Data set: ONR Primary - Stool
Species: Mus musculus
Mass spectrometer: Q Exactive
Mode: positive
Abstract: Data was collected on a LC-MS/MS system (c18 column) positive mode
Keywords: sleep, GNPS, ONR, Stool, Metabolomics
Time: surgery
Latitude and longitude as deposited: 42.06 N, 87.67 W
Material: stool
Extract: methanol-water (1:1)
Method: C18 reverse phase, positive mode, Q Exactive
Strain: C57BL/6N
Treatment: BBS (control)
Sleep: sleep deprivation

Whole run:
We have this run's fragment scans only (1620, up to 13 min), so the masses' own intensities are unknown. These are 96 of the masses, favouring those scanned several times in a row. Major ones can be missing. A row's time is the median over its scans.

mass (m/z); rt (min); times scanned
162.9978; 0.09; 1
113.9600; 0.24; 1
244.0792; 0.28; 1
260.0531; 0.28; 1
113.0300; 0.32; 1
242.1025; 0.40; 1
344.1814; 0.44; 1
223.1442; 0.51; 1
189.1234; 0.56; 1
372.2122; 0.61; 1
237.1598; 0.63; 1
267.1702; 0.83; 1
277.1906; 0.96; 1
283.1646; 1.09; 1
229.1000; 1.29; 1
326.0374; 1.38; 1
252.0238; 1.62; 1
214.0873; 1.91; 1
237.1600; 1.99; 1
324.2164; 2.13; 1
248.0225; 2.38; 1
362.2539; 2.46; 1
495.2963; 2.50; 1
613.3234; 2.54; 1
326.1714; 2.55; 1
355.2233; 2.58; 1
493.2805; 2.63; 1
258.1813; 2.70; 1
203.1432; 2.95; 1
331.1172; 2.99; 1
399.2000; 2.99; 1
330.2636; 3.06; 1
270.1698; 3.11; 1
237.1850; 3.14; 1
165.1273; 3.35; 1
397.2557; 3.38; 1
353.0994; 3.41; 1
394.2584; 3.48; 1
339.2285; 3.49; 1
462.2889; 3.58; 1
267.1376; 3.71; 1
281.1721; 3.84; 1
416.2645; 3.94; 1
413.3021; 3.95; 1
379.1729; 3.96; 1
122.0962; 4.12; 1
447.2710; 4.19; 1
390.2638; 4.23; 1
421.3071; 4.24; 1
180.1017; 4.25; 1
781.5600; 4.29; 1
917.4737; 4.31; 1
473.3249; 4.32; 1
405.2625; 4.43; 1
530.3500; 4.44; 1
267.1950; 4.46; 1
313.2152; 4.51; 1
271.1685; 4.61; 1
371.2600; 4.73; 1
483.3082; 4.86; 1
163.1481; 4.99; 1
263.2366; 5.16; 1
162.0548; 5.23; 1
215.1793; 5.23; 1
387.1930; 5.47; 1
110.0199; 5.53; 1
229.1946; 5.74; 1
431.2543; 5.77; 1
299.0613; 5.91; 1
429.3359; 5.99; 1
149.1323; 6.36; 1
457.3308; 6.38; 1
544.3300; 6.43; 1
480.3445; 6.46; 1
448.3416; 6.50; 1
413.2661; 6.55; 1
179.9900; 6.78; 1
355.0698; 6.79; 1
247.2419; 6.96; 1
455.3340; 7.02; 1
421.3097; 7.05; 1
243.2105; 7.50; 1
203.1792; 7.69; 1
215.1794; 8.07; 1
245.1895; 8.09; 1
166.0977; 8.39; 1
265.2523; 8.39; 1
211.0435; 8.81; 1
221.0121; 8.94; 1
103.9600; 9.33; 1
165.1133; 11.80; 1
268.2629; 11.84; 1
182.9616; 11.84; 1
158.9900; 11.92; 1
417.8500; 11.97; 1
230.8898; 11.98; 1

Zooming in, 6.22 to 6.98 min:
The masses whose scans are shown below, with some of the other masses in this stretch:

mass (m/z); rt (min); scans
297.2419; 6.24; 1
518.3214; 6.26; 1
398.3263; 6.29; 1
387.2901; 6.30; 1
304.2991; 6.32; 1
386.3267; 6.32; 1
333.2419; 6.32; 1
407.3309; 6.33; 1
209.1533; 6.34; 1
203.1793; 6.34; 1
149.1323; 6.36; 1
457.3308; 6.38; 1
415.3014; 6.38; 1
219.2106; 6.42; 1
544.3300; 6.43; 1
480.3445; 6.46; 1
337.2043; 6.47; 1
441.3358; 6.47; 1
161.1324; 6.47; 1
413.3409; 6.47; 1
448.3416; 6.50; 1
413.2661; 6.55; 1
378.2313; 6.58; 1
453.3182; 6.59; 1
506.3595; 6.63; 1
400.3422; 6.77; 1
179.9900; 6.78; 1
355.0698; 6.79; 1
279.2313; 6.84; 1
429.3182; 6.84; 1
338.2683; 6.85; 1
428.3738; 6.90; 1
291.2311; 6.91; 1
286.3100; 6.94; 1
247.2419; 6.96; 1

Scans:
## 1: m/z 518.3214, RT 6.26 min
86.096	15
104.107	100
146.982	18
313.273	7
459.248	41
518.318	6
[M+Na]+ of LPC 16:0, C24H50NO7P; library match, given at the level the spectrum supports. Branching and the place of the chain on the backbone are not determined.
Peak assignments:
- 518.318 = C24H50NNaO7P+ (precursor)
- 459.248 = C21H41NaO7P+ loss of C3H9N
- 313.273 = C19H37O3+
- 146.982 = C2H5NaO4P+
- 104.107 = C5H14NO+
- 86.096 = C5H12N+

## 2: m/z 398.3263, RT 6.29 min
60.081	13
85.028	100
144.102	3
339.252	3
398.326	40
Composition C23H44NO4+; not identified further. Estimated probability 1.00. Likely class: Fatty Acyls.
Peak assignments:
- 398.326 = C23H44NO4+ (precursor)
- 85.028 = C4H5O2+
- 60.081 = C3H10N+

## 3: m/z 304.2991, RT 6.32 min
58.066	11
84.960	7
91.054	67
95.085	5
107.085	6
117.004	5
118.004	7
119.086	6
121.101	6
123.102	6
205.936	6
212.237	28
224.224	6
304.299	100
Benzododecinium, CCCCCCCCCCCC[N+](C)(C)Cc1ccccc1 or a close isomer (C21H38N, [M]+). Estimated probability 0.92. Likely class: Benzene and substituted derivatives.
Peak assignments:
- 304.299 = C21H38N+ (precursor)
- 212.237 = C14H30N+ loss of C7H8
- 121.101 = C9H13+ loss of C12H25N
- 119.086 = C9H11+ loss of C12H27N
- 107.085 = C8H11+ loss of C13H27N
- 95.085 = C7H11+
- 91.054 = C7H7+
- 58.066 = C3H8N+

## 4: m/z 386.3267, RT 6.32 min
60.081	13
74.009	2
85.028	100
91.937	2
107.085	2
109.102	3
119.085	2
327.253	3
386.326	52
Lipid: CAR 15:0 (C22H43NO4, [M+H]+).
Peak assignments:
- 386.326 = C22H44NO4+ (precursor)
- 85.028 = C4H5O2+
- 60.081 = C3H10N+

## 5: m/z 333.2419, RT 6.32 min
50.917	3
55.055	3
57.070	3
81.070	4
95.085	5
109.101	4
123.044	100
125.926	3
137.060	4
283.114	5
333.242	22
Composition C21H33O3+; not identified further. Estimated probability 0.99.
Peak assignments:
- 333.242 = C21H33O3+ (precursor)
- 123.044 = C7H7O2+
- 95.085 = C7H11+

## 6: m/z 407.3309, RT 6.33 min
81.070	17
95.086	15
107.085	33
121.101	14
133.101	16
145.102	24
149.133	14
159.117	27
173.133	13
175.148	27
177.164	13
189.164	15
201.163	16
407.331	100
Composition C29H43O+; not identified further. Estimated probability 0.92.
Peak assignments:
- 407.331 = C29H43O+ (precursor)
- 201.163 = C15H21+
- 189.164 = C14H21+
- 177.164 = C13H21+
- 175.148 = C13H19+
- 173.133 = C13H17+
- 159.117 = C12H15+
- 149.133 = C11H17+
- 145.102 = C11H13+
- 133.101 = C10H13+
- 121.101 = C9H13+
- 107.085 = C8H11+
- 95.086 = C7H11+
- 81.070 = C6H9+

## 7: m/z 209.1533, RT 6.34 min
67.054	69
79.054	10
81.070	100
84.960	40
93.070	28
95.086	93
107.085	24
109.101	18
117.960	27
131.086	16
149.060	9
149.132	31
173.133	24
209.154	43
Composition C13H21O2+; not identified further. Estimated probability 0.99.
Peak assignments:
- 209.154 = C13H21O2+ (precursor)
- 173.133 = C13H17+ loss of 2 H2O
- 149.132 = C11H17+ loss of C2H4O2
- 131.086 = C10H11+
- 109.101 = C8H13+ loss of C5H8O2
- 107.085 = C8H11+ loss of C5H10O2
- 95.086 = C7H11+ loss of C6H10O2
- 93.070 = C7H9+ loss of C6H12O2
- 81.070 = C6H9+ loss of C7H12O2
- 79.054 = C6H7+ loss of C7H14O2
- 67.054 = C5H7+ loss of C8H14O2

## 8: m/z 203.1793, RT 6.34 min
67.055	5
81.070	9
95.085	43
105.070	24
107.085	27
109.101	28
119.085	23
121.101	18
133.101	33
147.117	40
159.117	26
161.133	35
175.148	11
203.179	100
Composition C15H23+; not identified further. Estimated probability 1.00.
Peak assignments:
- 203.179 = C15H23+ (precursor)
- 175.148 = C13H19+ loss of C2H4
- 161.133 = C12H17+ loss of C3H6
- 159.117 = C12H15+ loss of C3H8
- 147.117 = C11H15+ loss of C4H8
- 133.101 = C10H13+ loss of C5H10
- 121.101 = C9H13+ loss of C6H10
- 119.085 = C9H11+ loss of C6H12
- 109.101 = C8H13+ loss of C7H10
- 107.085 = C8H11+ loss of C7H12
- 105.070 = C8H9+ loss of C7H14
- 95.085 = C7H11+ loss of C8H12
- 81.070 = C6H9+ loss of C9H14
- 67.055 = C5H7+ loss of C10H16

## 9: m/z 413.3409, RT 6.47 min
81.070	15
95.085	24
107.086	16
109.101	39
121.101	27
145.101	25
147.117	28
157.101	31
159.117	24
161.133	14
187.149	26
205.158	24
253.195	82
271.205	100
Likely formula C28H44O2 ([M+H]+, ion C28H45O2+). Estimated probability 0.72.
Peak assignments:
- 271.205 = C19H27O+ loss of C9H18O
- 253.195 = C19H25+ loss of C9H20O2
- 205.158 = C14H21O+
- 187.149 = C14H19+
- 161.133 = C12H17+
- 159.117 = C12H15+
- 157.101 = C12H13+
- 147.117 = C11H15+
- 145.101 = C11H13+
- 121.101 = C9H13+
- 109.101 = C8H13+
- 107.086 = C8H11+
- 95.085 = C7H11+
- 81.070 = C6H9+
Possible structures for C28H44O2 [M+H]+ (probability):
- CC1CCC2(CC1)OC1CC3C4CC=C5CC(O)CCC5(C)C4CCC3(C)C1C2C 20%
- not listed 80%

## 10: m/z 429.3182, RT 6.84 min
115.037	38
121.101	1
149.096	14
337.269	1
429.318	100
Likely formula C22H46O6 ([M+Na]+, ion C22H46NaO6+). Estimated probability 0.96.
Peak assignments:
- 429.318 = C22H46NaO6+ (precursor)
- 149.096 = C10H13O+
- 115.037 = C3H8NaO3+

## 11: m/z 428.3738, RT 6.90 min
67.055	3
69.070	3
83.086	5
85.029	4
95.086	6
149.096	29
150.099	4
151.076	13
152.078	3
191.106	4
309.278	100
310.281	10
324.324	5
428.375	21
Composition C25H50NO4+; not identified further. Estimated probability 0.99.
Peak assignments:
- 428.375 = C25H50NO4+ (precursor)
- 309.278 = C20H37O2+ loss of C5H13NO2
- 151.076 = C9H11O2+
- 149.096 = C10H13O+
- 95.086 = C7H11+
- 83.086 = C6H11+
Possible structures for C25H50NO4 [M]+ (probability):
- CCCCCCCCC=CCCCCCCCC(=O)OCC[N+](C)(CCO)CCO 20%
- CCCCCCCCC=CCCCCCCCC(=O)OCC[N+](C)(C)CC(O)CO 4%
- not listed 76%

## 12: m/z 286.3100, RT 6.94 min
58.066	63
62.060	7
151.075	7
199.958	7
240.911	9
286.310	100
Composition C18H40NO+; not identified further. Estimated probability 0.99.
Peak assignments:
- 286.310 = C18H40NO+ (precursor)
- 62.060 = C2H8NO+
- 58.066 = C3H8N+

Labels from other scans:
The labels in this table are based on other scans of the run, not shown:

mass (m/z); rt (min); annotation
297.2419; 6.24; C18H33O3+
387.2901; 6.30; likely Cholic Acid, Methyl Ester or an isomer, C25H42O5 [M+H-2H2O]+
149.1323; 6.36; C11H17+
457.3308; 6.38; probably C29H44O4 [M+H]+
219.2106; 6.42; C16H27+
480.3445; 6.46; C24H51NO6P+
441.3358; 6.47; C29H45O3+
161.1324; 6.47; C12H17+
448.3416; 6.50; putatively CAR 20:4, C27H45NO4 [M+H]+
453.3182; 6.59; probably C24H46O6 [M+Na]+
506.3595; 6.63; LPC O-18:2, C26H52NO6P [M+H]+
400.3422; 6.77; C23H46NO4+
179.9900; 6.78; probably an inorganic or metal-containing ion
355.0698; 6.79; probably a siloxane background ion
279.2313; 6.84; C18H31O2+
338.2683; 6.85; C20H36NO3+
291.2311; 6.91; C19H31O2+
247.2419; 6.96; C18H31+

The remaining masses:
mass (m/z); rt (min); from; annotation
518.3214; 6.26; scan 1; putatively LPC 16:0, C24H50NO7P [M+Na]+
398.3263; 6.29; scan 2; C23H44NO4+
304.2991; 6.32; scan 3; Benzododecinium or an isomer, C21H38N [M]+, usually a lab contaminant
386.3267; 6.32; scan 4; CAR 15:0, C22H43NO4 [M+H]+
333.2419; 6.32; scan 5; C21H33O3+
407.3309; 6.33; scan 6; C29H43O+
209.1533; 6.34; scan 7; C13H21O2+
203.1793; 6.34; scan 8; C15H23+
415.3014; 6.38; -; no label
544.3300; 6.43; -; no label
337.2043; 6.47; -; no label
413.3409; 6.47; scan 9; probably C28H44O2 [M+H]+
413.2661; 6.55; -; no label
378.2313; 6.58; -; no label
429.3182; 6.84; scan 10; probably C22H46O6 [M+Na]+
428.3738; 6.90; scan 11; C25H50NO4+
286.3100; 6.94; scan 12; C18H40NO+